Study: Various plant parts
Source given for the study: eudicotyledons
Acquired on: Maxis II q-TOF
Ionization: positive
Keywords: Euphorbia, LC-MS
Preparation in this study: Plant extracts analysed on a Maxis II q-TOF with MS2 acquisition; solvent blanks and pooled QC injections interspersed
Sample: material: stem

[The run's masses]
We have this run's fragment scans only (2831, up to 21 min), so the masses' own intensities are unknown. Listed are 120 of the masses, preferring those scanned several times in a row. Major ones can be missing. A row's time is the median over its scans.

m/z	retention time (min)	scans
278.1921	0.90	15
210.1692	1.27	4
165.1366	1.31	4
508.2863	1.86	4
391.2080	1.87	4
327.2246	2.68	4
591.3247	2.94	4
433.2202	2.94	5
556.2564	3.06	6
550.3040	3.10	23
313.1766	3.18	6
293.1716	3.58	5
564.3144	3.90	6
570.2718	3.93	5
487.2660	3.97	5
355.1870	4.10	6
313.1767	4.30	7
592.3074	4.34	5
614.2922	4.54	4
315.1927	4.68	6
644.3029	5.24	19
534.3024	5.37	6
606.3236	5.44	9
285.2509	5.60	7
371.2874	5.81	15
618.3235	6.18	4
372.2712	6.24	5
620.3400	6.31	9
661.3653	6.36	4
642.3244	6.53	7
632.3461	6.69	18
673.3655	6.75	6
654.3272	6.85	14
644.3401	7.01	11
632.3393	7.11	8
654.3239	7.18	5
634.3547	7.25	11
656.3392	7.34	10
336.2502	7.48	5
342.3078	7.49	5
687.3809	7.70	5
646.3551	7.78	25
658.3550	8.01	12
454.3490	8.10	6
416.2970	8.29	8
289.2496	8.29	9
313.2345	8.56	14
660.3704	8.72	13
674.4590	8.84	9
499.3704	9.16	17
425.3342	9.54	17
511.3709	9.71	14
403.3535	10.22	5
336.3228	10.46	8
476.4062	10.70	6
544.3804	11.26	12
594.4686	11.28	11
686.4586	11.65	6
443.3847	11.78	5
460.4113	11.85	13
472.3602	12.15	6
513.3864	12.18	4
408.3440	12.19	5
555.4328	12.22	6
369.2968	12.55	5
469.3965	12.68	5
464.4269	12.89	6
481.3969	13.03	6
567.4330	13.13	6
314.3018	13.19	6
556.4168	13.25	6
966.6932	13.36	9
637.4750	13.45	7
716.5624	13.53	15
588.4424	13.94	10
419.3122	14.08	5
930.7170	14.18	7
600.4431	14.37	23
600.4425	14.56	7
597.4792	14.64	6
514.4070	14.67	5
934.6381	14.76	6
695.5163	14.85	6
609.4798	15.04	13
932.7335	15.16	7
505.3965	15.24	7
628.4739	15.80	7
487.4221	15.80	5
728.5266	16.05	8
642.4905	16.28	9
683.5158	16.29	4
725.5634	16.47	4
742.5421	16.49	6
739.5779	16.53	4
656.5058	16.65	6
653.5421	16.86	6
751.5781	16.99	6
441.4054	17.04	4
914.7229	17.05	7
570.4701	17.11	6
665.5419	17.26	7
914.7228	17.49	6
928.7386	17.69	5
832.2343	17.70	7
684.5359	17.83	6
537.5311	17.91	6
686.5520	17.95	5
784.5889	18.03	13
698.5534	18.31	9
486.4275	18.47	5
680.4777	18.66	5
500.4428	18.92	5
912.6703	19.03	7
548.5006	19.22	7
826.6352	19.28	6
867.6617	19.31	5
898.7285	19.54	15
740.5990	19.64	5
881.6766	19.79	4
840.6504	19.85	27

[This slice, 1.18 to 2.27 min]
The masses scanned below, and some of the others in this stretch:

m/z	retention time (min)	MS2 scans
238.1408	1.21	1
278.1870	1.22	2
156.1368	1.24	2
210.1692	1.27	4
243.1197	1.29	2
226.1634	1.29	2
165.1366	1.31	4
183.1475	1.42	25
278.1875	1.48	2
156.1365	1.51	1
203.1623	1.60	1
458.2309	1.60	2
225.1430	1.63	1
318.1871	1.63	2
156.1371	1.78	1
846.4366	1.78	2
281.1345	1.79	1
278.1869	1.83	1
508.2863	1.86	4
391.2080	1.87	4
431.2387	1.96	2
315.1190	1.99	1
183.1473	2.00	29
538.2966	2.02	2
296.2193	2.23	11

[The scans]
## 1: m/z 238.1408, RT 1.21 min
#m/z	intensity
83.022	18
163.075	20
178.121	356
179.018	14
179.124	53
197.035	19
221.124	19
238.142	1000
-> Best ion formula, uncertain: C13H20NO3+. This scan alone may not settle the call.
Peak formulas, by exact mass: 238.142: C13H20NO3+ precursor | 178.121: C11H16NO+ | 163.075: C10H11O2+

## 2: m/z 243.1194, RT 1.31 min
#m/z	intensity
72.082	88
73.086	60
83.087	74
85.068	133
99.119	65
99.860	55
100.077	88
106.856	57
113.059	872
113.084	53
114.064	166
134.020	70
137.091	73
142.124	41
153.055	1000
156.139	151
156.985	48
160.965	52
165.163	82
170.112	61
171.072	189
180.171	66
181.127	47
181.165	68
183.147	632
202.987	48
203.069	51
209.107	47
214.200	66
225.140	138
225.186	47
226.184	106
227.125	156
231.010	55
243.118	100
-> Small ions: 83.087 C6H11+, 72.082 C4H10N+. Formula: undetermined. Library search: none.

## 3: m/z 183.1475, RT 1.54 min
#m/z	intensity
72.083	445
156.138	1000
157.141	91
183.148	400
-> Ion C10H19N2O+, likely [M+H]+ of C10H18N2O; structure open.
Chance of each structure: N-(1-cyano-2-methylpropyl)-3-methylbutanamide, CC(C)CC(=O)NC(C#N)C(C)C as [M+H]+ (8%) | Valrocemide, CCCC(CCC)C(=O)NCC(N)=O as [M+H-H2O]+ (4%) | N-(1-cyano-2-methylpropyl)-2,2-dimethylpropanamide, CC(C)C(C#N)NC(=O)C(C)(C)C as [M+H]+ (4%) | something else (84%)
Peak formulas, by exact mass: 183.148: C10H19N2O+ precursor | 156.138: C9H18NO+

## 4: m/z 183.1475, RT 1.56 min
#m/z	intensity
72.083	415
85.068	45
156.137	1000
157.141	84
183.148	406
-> Ion C10H19N2O+, likely [M+H]+ of C10H18N2O; structure open.
Chance of each structure: N-(1-cyano-2-methylpropyl)-3-methylbutanamide, CC(C)CC(=O)NC(C#N)C(C)C as [M+H]+ (8%) | Valrocemide, CCCC(CCC)C(=O)NCC(N)=O as [M+H-H2O]+ (4%) | N-(1-cyano-2-methylpropyl)-2,2-dimethylpropanamide, CC(C)C(C#N)NC(=O)C(C)(C)C as [M+H]+ (4%) | something else (84%)
Peak formulas, by exact mass: 183.148: C10H19N2O+ precursor | 156.137: C9H18NO+

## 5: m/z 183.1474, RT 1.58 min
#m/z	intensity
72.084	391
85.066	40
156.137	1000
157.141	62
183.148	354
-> Ion C10H19N2O+, likely [M+H]+ of C10H18N2O; structure open.
Chance of each structure: N-(1-cyano-2-methylpropyl)-3-methylbutanamide, CC(C)CC(=O)NC(C#N)C(C)C as [M+H]+ (8%) | Valrocemide, CCCC(CCC)C(=O)NCC(N)=O as [M+H-H2O]+ (4%) | N-(1-cyano-2-methylpropyl)-2,2-dimethylpropanamide, CC(C)C(C#N)NC(=O)C(C)(C)C as [M+H]+ (4%) | something else (84%)
Peak formulas, by exact mass: 183.148: C10H19N2O+ precursor | 156.137: C9H18NO+ | 85.066: C5H9O+

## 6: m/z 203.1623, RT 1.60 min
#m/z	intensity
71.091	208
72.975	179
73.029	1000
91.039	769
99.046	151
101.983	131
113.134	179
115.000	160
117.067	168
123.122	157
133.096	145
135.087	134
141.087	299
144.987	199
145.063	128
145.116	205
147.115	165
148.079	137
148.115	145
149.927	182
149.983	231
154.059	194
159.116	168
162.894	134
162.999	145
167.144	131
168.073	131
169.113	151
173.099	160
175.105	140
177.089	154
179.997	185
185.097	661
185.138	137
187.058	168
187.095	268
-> Formula: undetermined. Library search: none.

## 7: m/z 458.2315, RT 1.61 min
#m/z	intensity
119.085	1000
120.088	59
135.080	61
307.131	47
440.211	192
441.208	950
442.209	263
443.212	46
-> Tentative formulas, best first: C29H32NO4+ 0.65; C21H36N3O6S+ 0.19. If C29H32NO4+: fragments: 441.208 C29H29O4+, 307.131 C20H19O3+, 135.080 C9H11O+, 119.085 C9H11+. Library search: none.

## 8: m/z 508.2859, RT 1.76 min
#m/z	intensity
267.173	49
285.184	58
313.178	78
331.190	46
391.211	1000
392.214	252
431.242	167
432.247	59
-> Tentative formulas, best first: C34H38NO3+ 0.11. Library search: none.

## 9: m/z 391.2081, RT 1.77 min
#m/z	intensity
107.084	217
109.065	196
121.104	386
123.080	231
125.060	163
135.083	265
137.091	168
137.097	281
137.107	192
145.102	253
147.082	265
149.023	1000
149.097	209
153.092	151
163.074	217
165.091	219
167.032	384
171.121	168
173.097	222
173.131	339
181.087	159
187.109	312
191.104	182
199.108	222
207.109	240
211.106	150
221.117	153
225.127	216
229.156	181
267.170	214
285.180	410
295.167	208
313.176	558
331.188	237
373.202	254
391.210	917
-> Losses from the precursor: C2H4O2 to 331.188, C6H10O5 to 229.156. Formula: undetermined. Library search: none.

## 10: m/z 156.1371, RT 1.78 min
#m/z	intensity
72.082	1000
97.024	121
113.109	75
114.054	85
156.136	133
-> Ion formula C9H18NO+; adduct and structure open. Possibly formed in the source.
Peak formulas, by exact mass: 156.136: C9H18NO+ precursor | 72.082: C4H10N+

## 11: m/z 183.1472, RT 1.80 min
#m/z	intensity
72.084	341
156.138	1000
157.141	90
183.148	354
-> Ion C10H19N2O+, likely [M+H]+ of C10H18N2O; structure open.
Chance of each structure: N-(1-cyano-2-methylpropyl)-3-methylbutanamide, CC(C)CC(=O)NC(C#N)C(C)C as [M+H]+ (8%) | Valrocemide, CCCC(CCC)C(=O)NCC(N)=O as [M+H-H2O]+ (4%) | N-(1-cyano-2-methylpropyl)-2,2-dimethylpropanamide, CC(C)C(C#N)NC(=O)C(C)(C)C as [M+H]+ (4%) | something else (84%)
Peak formulas, by exact mass: 183.148: C10H19N2O+ precursor | 156.138: C9H18NO+

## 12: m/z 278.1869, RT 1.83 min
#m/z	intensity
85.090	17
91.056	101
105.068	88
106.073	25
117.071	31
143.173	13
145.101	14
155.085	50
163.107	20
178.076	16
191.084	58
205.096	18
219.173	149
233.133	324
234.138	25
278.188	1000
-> Best ion formula, uncertain: C20H24N+.
Peak formulas, by exact mass: 278.188: C20H24N+ precursor | 233.133: C18H17+ | 191.084: C15H11+ | 155.085: C12H11+ | 145.101: C11H13+ | 117.071: C9H9+ | 105.068: C8H9+

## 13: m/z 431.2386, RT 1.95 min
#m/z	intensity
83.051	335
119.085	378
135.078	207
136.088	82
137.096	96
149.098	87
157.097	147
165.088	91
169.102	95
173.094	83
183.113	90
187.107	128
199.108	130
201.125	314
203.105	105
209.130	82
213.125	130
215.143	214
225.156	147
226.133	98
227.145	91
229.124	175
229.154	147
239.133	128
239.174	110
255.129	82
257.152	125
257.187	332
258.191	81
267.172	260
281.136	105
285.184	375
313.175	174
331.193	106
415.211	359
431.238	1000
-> Small ions: 83.051 C5H7O+. Tentative formulas, best first: C20H35N2O8+ 0.28. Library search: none.

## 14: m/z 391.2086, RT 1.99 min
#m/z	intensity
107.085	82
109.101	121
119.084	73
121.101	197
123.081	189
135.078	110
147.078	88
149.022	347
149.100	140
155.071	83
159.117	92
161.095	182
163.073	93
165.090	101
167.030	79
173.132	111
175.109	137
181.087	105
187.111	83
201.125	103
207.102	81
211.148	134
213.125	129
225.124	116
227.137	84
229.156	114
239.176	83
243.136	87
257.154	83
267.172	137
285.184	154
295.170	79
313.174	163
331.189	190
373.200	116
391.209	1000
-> Losses from the precursor: H2O to 373.200, C2H4O2 to 331.189, C6H10O5 to 229.156, C6H12O6 to 211.148. Tentative formulas, best first: C20H32NaO6+ 0.46. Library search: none.

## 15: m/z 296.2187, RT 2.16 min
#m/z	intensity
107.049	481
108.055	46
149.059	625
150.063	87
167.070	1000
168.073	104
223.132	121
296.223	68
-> Best ion formula, uncertain: C17H30NO3+.
Peak formulas, by exact mass: 296.223: C17H30NO3+ precursor | 223.132: C13H19O3+ | 167.070: C9H11O3+ | 149.059: C9H9O2+ | 107.049: C7H7O+

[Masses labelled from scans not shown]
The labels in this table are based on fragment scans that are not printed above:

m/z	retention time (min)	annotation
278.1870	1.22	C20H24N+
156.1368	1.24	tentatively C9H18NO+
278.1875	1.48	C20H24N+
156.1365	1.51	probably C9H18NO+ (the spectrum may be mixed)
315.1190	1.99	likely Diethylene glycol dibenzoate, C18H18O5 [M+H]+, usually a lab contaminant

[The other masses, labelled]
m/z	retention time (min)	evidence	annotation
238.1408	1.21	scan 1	tentatively C13H20NO3+
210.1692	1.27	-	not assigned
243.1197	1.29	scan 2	not assigned
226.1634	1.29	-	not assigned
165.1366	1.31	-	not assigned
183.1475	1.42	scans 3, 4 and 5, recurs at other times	probably C10H18N2O [M+H]+ (perhaps background, or a peak's tail)
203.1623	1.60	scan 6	not assigned
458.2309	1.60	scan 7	not assigned
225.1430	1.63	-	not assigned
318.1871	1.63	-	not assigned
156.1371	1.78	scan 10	probably C9H18NO+
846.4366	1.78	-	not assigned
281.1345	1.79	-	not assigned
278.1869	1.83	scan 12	tentatively C20H24N+
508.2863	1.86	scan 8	not assigned
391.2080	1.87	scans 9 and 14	not assigned
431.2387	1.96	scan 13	not assigned
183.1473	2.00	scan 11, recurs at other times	probably C10H18N2O [M+H]+ (perhaps background, or a peak's tail)
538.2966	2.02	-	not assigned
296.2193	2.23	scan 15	tentatively C17H30NO3+